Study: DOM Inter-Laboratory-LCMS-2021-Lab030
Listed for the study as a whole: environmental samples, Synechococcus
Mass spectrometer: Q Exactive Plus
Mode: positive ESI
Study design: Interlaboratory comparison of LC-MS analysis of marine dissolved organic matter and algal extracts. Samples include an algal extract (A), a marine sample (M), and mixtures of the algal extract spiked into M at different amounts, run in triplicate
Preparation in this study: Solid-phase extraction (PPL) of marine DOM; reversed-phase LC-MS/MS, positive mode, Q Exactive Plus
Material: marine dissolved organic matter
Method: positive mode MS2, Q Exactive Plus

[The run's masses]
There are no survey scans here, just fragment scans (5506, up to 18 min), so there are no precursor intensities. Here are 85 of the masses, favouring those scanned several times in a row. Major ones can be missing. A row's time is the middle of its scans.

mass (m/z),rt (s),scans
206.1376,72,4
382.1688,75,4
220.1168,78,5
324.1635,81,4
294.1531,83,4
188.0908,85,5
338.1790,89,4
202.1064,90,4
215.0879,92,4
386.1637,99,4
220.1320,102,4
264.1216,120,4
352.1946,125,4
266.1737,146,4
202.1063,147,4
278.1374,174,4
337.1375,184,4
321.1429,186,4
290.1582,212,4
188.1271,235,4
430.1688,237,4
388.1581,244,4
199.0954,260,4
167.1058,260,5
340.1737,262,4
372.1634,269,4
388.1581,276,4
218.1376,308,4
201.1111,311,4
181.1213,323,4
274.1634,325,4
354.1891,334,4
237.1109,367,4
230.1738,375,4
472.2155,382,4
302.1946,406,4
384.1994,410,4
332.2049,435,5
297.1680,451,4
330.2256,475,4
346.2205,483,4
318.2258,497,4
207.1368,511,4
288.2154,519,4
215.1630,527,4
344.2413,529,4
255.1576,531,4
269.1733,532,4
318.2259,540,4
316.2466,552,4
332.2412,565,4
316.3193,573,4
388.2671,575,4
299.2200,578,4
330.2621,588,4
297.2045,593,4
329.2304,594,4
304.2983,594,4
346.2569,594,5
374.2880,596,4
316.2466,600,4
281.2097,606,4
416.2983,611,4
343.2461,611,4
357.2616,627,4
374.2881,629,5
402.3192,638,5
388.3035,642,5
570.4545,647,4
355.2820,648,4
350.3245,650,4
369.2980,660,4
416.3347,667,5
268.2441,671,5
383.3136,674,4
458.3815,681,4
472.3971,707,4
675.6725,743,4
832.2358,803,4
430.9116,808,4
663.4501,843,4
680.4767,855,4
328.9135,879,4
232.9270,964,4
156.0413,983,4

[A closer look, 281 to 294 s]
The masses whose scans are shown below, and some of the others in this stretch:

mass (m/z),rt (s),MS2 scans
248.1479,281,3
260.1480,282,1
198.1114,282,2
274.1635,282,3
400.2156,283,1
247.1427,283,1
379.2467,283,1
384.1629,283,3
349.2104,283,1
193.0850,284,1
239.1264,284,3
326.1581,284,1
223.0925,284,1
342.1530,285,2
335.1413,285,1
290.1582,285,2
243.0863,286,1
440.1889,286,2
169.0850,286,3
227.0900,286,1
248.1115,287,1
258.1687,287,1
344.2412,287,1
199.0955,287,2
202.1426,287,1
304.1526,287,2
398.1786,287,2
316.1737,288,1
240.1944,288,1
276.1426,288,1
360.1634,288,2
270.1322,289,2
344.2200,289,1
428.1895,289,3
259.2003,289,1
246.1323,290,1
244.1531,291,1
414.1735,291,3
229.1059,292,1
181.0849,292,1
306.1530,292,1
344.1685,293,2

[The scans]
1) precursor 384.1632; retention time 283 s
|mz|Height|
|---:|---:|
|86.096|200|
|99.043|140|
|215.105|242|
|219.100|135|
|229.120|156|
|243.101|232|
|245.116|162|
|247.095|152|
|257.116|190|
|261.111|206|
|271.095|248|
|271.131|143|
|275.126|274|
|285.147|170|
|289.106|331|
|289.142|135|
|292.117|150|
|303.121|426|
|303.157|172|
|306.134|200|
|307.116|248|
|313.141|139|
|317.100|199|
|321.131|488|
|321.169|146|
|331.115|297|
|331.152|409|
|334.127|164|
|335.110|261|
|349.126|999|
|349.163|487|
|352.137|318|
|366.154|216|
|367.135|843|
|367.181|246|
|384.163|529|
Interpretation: The ion is C18H26NO8+. (p = 1.00).
Peak formulas, by exact mass:
  384.163 C18H26NO8+ (precursor)
  366.154 C18H24NO7+
  352.137 C17H22NO7+
  349.126 C18H21O7+
  334.127 C17H20NO6+
  331.115 C18H19O6+
  321.131 C17H21O6+
  317.100 C17H17O6+
  307.116 C16H19O6+
  303.121 C17H19O5+
  292.117 C15H18NO5+
  289.142 C17H21O4+
  289.106 C16H17O5+
  275.126 C16H19O4+
  271.131 C17H19O3+
  271.095 C16H15O4+
  261.111 C15H17O4+
  257.116 C16H17O3+
  247.095 C14H15O4+
  245.116 C15H17O3+
  243.101 C15H15O3+
  229.120 C15H17O2+
  219.100 C13H15O3+
  215.105 C14H15O2+
  99.043 C5H7O2+

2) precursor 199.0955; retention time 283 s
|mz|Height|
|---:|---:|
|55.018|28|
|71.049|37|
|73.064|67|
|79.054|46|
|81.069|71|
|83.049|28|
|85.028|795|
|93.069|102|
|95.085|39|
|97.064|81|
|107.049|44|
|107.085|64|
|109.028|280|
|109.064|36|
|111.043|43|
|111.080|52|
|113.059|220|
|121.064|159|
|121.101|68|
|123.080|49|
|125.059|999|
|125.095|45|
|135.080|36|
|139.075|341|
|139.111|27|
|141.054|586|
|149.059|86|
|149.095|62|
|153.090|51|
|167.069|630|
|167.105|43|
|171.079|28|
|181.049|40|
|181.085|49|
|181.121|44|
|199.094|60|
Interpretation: The ion is C10H15O4+. (p = 1.00).
Peak formulas, by exact mass:
  199.094 C10H15O4+ (precursor)
  181.085 C10H13O3+
  167.069 C9H11O3+
  153.090 C9H13O2+
  149.059 C9H9O2+
  141.054 C7H9O3+
  139.075 C8H11O2+
  125.095 C8H13O+
  125.059 C7H9O2+
  123.080 C8H11O+
  121.101 C9H13+
  121.064 C8H9O+
  113.059 C6H9O2+
  111.080 C7H11O+
  111.043 C6H7O2+
  109.028 C6H5O2+
  107.085 C8H11+
  107.049 C7H7O+
  97.064 C6H9O+
  93.069 C7H9+
  85.028 C4H5O2+
  81.069 C6H9+
  79.054 C6H7+
  73.064 C4H9O+

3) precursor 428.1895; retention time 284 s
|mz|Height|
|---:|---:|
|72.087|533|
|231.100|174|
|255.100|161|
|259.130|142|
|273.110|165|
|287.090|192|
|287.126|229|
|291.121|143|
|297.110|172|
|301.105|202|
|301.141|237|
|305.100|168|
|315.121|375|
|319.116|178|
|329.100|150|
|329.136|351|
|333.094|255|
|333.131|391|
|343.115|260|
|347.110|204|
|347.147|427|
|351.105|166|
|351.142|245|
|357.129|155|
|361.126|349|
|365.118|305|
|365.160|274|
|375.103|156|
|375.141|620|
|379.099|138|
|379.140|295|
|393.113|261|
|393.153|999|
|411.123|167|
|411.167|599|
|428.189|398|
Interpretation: Ion C20H30NO9+, likely [M+NH4]+ of C20H26O9; structure open. (p = 0.96).
Peak formulas, by exact mass:
  428.189 C20H30NO9+ (precursor)
  393.153 C20H25O8+
  375.141 C20H23O7+
  361.126 C19H21O7+
  351.142 C18H23O7+
  351.105 C17H19O8+
  347.147 C19H23O6+
  347.110 C18H19O7+
  333.131 C18H21O6+
  329.136 C19H21O5+
  329.100 C18H17O6+
  319.116 C17H19O6+
  315.121 C18H19O5+
  301.141 C18H21O4+
  301.105 C17H17O5+
  297.110 C18H17O4+
  291.121 C16H19O5+
  287.126 C17H19O4+
  259.130 C16H19O3+
  231.100 C14H15O3+

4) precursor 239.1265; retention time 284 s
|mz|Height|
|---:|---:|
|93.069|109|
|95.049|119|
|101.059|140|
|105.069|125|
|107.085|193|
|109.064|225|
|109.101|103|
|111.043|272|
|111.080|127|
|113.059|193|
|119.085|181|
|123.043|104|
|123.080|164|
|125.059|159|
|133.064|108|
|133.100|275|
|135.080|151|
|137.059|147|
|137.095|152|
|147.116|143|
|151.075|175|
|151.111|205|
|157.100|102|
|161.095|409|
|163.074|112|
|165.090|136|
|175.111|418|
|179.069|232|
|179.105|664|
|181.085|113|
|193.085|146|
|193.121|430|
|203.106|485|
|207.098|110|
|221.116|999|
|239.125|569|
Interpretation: The ion is C13H19O4+. (p = 1.00).
Peak formulas, by exact mass:
  239.125 C13H19O4+ (precursor)
  221.116 C13H17O3+
  203.106 C13H15O2+
  193.121 C12H17O2+
  193.085 C11H13O3+
  181.085 C10H13O3+
  179.105 C11H15O2+
  179.069 C10H11O3+
  175.111 C12H15O+
  165.090 C10H13O2+
  163.074 C10H11O2+
  161.095 C11H13O+
  157.100 C12H13+
  151.111 C10H15O+
  151.075 C9H11O2+
  147.116 C11H15+
  137.095 C9H13O+
  137.059 C8H9O2+
  135.080 C9H11O+
  133.100 C10H13+
  133.064 C9H9O+
  125.059 C7H9O2+
  123.080 C8H11O+
  123.043 C7H7O2+
  119.085 C9H11+
  113.059 C6H9O2+
  111.080 C7H11O+
  111.043 C6H7O2+
  109.101 C8H13+
  109.064 C7H9O+
  107.085 C8H11+
  105.069 C8H9+
  101.059 C5H9O2+
  95.049 C6H7O+
  93.069 C7H9+

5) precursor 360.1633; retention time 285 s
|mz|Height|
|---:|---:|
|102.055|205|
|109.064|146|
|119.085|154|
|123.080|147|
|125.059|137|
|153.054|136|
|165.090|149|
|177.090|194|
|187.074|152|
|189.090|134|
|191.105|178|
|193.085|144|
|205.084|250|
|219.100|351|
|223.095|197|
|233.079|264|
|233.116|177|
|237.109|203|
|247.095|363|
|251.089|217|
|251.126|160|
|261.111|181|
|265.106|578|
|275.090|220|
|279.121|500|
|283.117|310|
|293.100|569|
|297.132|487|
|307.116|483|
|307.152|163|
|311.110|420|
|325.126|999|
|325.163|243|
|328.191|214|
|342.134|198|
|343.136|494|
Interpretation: The ion is C16H26NO8+. (p = 1.00).
Peak formulas, by exact mass:
  325.126 C16H21O7+
  307.116 C16H19O6+
  297.132 C15H21O6+
  293.100 C15H17O6+
  283.117 C14H19O6+
  279.121 C15H19O5+
  275.090 C15H15O5+
  265.106 C14H17O5+
  261.111 C15H17O4+
  251.126 C14H19O4+
  251.089 C13H15O5+
  247.095 C14H15O4+
  233.116 C14H17O3+
  233.079 C13H13O4+
  223.095 C12H15O4+
  219.100 C13H15O3+
  193.085 C11H13O3+
  191.105 C12H15O2+
  189.090 C12H13O2+
  187.074 C12H11O2+
  177.090 C11H13O2+
  165.090 C10H13O2+
  153.054 C8H9O3+
  125.059 C7H9O2+
  123.080 C8H11O+
  119.085 C9H11+
  109.064 C7H9O+

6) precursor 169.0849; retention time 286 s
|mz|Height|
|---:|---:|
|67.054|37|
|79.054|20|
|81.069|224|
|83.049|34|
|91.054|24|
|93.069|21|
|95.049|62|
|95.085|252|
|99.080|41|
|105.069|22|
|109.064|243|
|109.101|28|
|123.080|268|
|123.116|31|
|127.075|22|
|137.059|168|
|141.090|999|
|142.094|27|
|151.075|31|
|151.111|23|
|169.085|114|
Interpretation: The ion is C9H13O3+. (p = 1.00).
Peak formulas, by exact mass:
  169.085 C9H13O3+ (precursor)
  141.090 C8H13O2+
  137.059 C8H9O2+
  123.080 C8H11O+
  109.064 C7H9O+
  99.080 C6H11O+
  95.085 C7H11+
  95.049 C6H7O+
  81.069 C6H9+

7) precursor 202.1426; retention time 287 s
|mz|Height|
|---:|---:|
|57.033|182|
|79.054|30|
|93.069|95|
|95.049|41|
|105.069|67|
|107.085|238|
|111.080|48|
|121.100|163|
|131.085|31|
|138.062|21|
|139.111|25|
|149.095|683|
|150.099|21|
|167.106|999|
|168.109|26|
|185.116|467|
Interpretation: Ion C10H20NO3+, likely [M+NH4]+ of C10H16O3; structure open. (p = 0.97). Class: Lactones.
Peak formulas, by exact mass:
  185.116 C10H17O3+
  167.106 C10H15O2+
  149.095 C10H13O+
  121.100 C9H13+
  111.080 C7H11O+
  107.085 C8H11+
  105.069 C8H9+
  95.049 C6H7O+
  93.069 C7H9+
  57.033 C3H5O+
Ranked candidates for C10H16O3 [M+NH4]+:
  CC(=O)CCCCC1CCC(=O)O1 (in silico) (0.17)
  CC(=O)CCC1CC(=O)OC1(C)C (0.03)
  6,6-dimethyl-5-(2-oxopropyl)oxan-2-one, CC(=O)CC1CCC(=O)OC1(C)C (0.03)
  none of these (0.77)

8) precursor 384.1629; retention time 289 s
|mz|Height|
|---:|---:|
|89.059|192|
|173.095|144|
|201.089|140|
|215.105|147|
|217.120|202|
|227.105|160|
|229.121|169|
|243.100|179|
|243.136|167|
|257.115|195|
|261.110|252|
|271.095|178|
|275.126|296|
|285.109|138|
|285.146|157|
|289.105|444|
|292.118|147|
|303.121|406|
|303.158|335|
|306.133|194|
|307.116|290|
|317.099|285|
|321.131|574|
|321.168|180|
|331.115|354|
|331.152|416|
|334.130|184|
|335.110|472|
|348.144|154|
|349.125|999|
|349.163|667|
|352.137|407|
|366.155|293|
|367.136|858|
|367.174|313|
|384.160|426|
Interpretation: The ion is C18H26NO8+. (p = 1.00).
Peak formulas, by exact mass:
  384.160 C18H26NO8+ (precursor)
  367.136 C18H23O8+
  352.137 C17H22NO7+
  349.125 C18H21O7+
  331.115 C18H19O6+
  321.131 C17H21O6+
  307.116 C16H19O6+
  303.121 C17H19O5+
  289.105 C16H17O5+
  275.126 C16H19O4+
  271.095 C16H15O4+
  261.110 C15H17O4+
  257.115 C16H17O3+
  243.136 C16H19O2+
  243.100 C15H15O3+
  229.121 C15H17O2+
  227.105 C15H15O2+
  217.120 C14H17O2+
  215.105 C14H15O2+
  201.089 C13H13O2+
  173.095 C12H13O+
  89.059 C4H9O2+

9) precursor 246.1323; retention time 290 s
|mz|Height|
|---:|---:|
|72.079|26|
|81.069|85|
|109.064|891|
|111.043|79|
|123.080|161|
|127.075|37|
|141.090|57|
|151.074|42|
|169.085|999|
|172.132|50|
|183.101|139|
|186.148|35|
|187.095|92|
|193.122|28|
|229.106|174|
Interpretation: Ion C11H20NO5+, likely [M+NH4]+ of C11H16O5; structure open. (p = 0.96).
Peak formulas, by exact mass:
  229.106 C11H17O5+
  187.095 C9H15O4+
  183.101 C10H15O3+
  172.132 C9H18NO2+
  169.085 C9H13O3+
  151.074 C9H11O2+
  141.090 C8H13O2+
  123.080 C8H11O+
  111.043 C6H7O2+
  109.064 C7H9O+
  81.069 C6H9+

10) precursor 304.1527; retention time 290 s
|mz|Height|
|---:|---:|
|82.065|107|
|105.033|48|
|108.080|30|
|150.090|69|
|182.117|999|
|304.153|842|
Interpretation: Neutral formula C17H21NO4 ([M+H]+); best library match Cocaine, SMILES COC(=O)C1C(OC(=O)c2ccccc2)CC2CCC1N2C.
Peak formulas, by exact mass:
  304.153 C17H22NO4+ (precursor)
  182.117 C10H16NO2+ from *C1CC2CCC(C1C(=O)OC)N2C
  150.090 C9H12NO+
  108.080 C7H10N+
  105.033 C7H5O+ benzoyl
  82.065 C5H8N+

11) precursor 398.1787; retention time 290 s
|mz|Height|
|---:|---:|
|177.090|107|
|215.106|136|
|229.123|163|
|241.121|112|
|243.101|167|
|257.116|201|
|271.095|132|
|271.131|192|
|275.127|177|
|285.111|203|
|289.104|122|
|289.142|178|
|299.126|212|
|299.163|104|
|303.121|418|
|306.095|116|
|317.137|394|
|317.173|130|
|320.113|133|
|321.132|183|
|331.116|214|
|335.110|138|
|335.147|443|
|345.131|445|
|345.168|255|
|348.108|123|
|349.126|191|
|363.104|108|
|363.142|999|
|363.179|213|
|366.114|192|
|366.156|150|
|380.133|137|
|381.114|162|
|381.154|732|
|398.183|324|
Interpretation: Ion C19H28NO8+, likely [M+NH4]+ of C19H24O8; structure open. (p = 0.96).
Peak formulas, by exact mass:
  398.183 C19H28NO8+ (precursor)
  363.142 C19H23O7+
  349.126 C18H21O7+
  345.131 C19H21O6+
  335.147 C18H23O6+
  335.110 C17H19O7+
  331.116 C18H19O6+
  321.132 C17H21O6+
  317.137 C18H21O5+
  303.121 C17H19O5+
  299.126 C18H19O4+
  289.142 C17H21O4+
  289.104 C16H17O5+
  285.111 C17H17O4+
  275.127 C16H19O4+
  271.131 C17H19O3+
  271.095 C16H15O4+
  257.116 C16H17O3+
  241.121 C16H17O2+
  215.106 C14H15O2+
  177.090 C11H13O2+

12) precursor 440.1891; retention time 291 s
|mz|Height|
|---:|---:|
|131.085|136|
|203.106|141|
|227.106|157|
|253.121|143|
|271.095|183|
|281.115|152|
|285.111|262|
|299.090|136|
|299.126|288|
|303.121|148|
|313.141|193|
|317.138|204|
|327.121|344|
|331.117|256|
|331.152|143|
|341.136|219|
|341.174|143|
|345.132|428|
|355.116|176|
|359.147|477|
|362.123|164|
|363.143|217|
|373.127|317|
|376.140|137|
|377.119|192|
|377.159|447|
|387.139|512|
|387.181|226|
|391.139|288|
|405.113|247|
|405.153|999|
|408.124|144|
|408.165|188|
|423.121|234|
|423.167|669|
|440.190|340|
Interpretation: Ion C21H30NO9+, likely [M+NH4]+ of C21H26O9; structure open. (p = 0.92).
Peak formulas, by exact mass:
  440.190 C21H30NO9+ (precursor)
  405.153 C21H25O8+
  373.127 C20H21O7+
  363.143 C19H23O7+
  359.147 C20H23O6+
  355.116 C20H19O6+
  345.132 C19H21O6+
  341.136 C20H21O5+
  331.152 C19H23O5+
  327.121 C19H19O5+
  313.141 C19H21O4+
  303.121 C17H19O5+
  299.126 C18H19O4+
  281.115 C18H17O3+
  227.106 C15H15O2+
  203.106 C13H15O2+
  131.085 C10H11+

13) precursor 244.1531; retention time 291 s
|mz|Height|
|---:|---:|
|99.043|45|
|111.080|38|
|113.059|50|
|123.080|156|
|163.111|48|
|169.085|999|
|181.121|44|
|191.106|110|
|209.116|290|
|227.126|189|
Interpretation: The ion is C12H22NO4+. Possibly formed in the source. (p = 1.00).
Peak formulas, by exact mass:
  227.126 C12H19O4+
  209.116 C12H17O3+
  191.106 C12H15O2+
  181.121 C11H17O2+
  169.085 C9H13O3+
  163.111 C11H15O+
  123.080 C8H11O+
  113.059 C6H9O2+
  99.043 C5H7O2+

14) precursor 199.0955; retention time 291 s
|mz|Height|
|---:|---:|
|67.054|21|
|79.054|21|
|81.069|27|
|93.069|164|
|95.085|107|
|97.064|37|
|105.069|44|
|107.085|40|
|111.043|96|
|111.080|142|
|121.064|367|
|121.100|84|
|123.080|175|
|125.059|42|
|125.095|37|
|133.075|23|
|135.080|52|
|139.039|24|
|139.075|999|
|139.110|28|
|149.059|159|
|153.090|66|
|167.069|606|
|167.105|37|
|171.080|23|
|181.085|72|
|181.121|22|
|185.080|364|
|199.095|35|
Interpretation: The ion is C10H15O4+. (p = 1.00).
Peak formulas, by exact mass:
  199.095 C10H15O4+ (precursor)
  185.080 C9H13O4+
  181.085 C10H13O3+
  167.069 C9H11O3+
  153.090 C9H13O2+
  149.059 C9H9O2+
  139.075 C8H11O2+
  135.080 C9H11O+
  125.059 C7H9O2+
  123.080 C8H11O+
  121.100 C9H13+
  121.064 C8H9O+
  111.080 C7H11O+
  111.043 C6H7O2+
  107.085 C8H11+
  105.069 C8H9+
  95.085 C7H11+
  93.069 C7H9+

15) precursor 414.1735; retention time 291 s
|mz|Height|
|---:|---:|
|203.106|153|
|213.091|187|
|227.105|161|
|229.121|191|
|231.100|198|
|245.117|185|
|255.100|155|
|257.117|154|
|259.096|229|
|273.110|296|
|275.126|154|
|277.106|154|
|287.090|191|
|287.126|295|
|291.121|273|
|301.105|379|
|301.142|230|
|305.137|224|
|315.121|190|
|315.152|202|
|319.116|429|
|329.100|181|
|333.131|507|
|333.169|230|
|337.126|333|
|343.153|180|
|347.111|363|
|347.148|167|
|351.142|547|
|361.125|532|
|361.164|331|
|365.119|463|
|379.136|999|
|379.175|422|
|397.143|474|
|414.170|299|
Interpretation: Ion C19H28NO9+, likely [M+NH4]+ of C19H24O9; structure open. (p = 0.98).
Peak formulas, by exact mass:
  414.170 C19H28NO9+ (precursor)
  379.136 C19H23O8+
  361.125 C19H21O7+
  351.142 C18H23O7+
  347.111 C18H19O7+
  337.126 C17H21O7+
  333.131 C18H21O6+
  329.100 C18H17O6+
  319.116 C17H19O6+
  315.121 C18H19O5+
  305.137 C17H21O5+
  301.142 C18H21O4+
  301.105 C17H17O5+
  291.121 C16H19O5+
  287.126 C17H19O4+
  287.090 C16H15O5+
  277.106 C15H17O5+
  275.126 C16H19O4+
  273.110 C16H17O4+
  257.117 C16H17O3+
  255.100 C16H15O3+
  245.117 C15H17O3+
  231.100 C14H15O3+
  229.121 C15H17O2+
  227.105 C15H15O2+
  213.091 C14H13O2+
  203.106 C13H15O2+

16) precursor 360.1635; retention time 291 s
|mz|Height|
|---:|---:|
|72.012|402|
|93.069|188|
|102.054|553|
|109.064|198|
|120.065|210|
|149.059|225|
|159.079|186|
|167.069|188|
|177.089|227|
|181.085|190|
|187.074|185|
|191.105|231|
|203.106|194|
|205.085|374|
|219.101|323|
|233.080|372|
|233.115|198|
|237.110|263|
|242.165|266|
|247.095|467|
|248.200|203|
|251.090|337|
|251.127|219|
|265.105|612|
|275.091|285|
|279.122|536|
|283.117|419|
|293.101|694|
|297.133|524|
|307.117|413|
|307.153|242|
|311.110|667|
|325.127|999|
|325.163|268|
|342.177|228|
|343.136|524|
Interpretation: The ion is C16H26NO8+. (p = 1.00).
Peak formulas, by exact mass:
  343.136 C16H23O8+
  325.127 C16H21O7+
  311.110 C15H19O7+
  297.133 C15H21O6+
  293.101 C15H17O6+
  283.117 C14H19O6+
  279.122 C15H19O5+
  275.091 C15H15O5+
  265.105 C14H17O5+
  251.127 C14H19O4+
  251.090 C13H15O5+
  247.095 C14H15O4+
  237.110 C13H17O4+
  233.115 C14H17O3+
  233.080 C13H13O4+
  219.101 C13H15O3+
  203.106 C13H15O2+
  191.105 C12H15O2+
  187.074 C12H11O2+
  181.085 C10H13O3+
  177.089 C11H13O2+
  167.069 C9H11O3+
  159.079 C11H11O+
  149.059 C9H9O2+
  109.064 C7H9O+
  93.069 C7H9+

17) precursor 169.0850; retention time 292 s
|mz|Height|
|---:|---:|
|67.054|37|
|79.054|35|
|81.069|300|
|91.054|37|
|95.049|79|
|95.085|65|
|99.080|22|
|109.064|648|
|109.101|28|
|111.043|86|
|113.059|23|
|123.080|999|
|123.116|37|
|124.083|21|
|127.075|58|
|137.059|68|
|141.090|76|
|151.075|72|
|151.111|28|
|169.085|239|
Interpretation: Level 3: related to the [M+H-H2O]+ ion of Vanylglycol, COc1cc(C(O)CO)ccc1O, with +H2 (+2.0157 Da). Ion formula C9H13O3+. The formula is firmer than the structure.
Peak formulas, by exact mass:
  169.085 C9H13O3+ (precursor)
  151.075 C9H11O2+
  137.059 C8H9O2+
  127.075 C7H11O2+
  123.080 C8H11O+
  113.059 C6H9O2+
  111.043 C6H7O2+
  109.064 C7H9O+
  95.049 C6H7O+
  91.054 C7H7+
  81.069 C6H9+
  79.054 C6H7+
  67.054 C5H7+

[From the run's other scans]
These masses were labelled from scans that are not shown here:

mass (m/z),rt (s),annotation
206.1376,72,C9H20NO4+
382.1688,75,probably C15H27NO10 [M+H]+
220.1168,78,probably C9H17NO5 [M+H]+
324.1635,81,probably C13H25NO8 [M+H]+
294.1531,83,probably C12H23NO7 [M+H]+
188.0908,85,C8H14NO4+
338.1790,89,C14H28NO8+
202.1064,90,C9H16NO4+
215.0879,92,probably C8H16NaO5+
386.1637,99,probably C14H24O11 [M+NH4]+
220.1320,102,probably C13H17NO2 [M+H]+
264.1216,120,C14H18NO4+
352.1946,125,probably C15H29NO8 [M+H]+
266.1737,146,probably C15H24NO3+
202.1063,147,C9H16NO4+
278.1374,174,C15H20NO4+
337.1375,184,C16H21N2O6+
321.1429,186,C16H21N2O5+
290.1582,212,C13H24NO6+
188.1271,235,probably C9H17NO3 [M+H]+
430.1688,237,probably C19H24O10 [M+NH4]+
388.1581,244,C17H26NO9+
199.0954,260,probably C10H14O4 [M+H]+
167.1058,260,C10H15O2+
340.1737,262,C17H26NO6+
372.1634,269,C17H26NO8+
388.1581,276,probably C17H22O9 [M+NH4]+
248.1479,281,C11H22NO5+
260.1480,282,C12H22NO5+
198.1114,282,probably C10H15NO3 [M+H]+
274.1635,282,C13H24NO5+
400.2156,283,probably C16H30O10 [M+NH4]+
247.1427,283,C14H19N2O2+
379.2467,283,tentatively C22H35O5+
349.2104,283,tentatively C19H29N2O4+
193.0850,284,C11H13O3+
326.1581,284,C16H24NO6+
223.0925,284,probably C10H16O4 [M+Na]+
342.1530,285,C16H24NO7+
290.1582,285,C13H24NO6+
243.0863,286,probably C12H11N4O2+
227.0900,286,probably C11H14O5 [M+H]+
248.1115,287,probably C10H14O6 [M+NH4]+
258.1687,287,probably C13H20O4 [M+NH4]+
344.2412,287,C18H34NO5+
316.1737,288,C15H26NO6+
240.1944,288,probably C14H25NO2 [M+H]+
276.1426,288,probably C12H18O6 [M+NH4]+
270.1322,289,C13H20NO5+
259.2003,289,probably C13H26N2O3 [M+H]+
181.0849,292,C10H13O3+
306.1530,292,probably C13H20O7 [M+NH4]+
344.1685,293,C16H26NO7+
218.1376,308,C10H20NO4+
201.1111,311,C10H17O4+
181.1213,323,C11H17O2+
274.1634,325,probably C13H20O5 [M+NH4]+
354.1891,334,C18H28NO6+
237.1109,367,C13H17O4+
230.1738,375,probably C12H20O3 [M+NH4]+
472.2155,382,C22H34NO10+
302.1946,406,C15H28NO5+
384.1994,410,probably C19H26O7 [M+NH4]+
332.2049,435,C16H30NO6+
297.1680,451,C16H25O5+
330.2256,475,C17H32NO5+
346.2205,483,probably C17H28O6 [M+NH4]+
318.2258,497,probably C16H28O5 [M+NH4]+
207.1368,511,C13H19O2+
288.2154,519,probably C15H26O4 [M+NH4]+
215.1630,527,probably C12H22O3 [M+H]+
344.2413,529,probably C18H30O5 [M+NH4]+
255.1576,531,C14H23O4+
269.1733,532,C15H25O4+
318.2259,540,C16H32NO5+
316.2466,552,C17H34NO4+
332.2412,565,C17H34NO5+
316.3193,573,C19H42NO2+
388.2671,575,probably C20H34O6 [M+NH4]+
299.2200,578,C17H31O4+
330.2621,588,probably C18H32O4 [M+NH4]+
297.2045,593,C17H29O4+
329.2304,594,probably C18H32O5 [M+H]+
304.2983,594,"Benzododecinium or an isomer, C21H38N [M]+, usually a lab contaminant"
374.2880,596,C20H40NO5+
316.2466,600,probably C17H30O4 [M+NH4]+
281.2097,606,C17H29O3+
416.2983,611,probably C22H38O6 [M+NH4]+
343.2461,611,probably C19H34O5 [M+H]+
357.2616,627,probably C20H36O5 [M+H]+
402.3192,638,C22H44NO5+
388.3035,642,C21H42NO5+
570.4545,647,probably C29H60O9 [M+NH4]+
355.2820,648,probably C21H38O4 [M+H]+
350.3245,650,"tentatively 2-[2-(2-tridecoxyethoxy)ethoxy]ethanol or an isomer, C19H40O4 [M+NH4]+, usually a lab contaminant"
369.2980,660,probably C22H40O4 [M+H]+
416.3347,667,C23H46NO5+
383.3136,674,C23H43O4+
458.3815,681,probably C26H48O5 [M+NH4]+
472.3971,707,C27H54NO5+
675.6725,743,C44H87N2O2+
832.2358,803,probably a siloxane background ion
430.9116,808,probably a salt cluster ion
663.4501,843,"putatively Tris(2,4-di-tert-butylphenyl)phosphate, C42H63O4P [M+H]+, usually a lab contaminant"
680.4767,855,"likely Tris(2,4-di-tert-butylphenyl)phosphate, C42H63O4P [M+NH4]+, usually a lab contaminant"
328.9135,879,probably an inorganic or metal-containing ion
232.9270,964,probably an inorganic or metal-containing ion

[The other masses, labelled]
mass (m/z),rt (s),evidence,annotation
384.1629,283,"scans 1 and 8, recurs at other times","C18H26NO8+ (perhaps background, or a peak's tail)"
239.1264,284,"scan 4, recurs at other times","C13H19O4+ (perhaps background, or a peak's tail)"
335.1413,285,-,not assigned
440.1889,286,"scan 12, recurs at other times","probably C21H26O9 [M+NH4]+ (perhaps background, or a peak's tail)"
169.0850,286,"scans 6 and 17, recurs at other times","C9H13O3+ (perhaps background, or a peak's tail)"
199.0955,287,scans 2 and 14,C10H15O4+
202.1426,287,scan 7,probably C10H16O3 [M+NH4]+
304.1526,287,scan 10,"putatively Cocaine, C17H21NO4 [M+H]+"
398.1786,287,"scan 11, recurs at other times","probably C19H24O8 [M+NH4]+ (perhaps background, or a peak's tail)"
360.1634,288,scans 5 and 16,C16H26NO8+
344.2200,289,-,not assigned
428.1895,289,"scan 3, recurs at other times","probably C20H26O9 [M+NH4]+ (perhaps background, or a peak's tail)"
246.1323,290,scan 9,probably C11H16O5 [M+NH4]+
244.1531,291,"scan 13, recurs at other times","C12H22NO4+ (perhaps background, or a peak's tail)"
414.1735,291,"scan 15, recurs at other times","probably C19H24O9 [M+NH4]+ (perhaps background, or a peak's tail)"
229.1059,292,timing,probably [M+H]+ of the molecule that gives 246.1323 (C11H16O5)
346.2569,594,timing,probably [M+NH4]+ of the molecule that gives 329.2304 (C18H32O5)
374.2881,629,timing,probably [M+NH4]+ of the molecule that gives 357.2616 (C20H36O5)
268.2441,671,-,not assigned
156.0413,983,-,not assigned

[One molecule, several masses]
- At 290 s, 2 masses probably come from one molecule, C11H16O5: 246.1323 [M+NH4]+ and 229.1059 [M+H]+.
- At 594 s, 2 masses probably come from one molecule, C18H32O5: 329.2304 [M+H]+ and 346.2569 [M+NH4]+.
- At 627 s, 2 masses probably come from one molecule, C20H36O5: 357.2616 [M+H]+ and 374.2881 [M+NH4]+.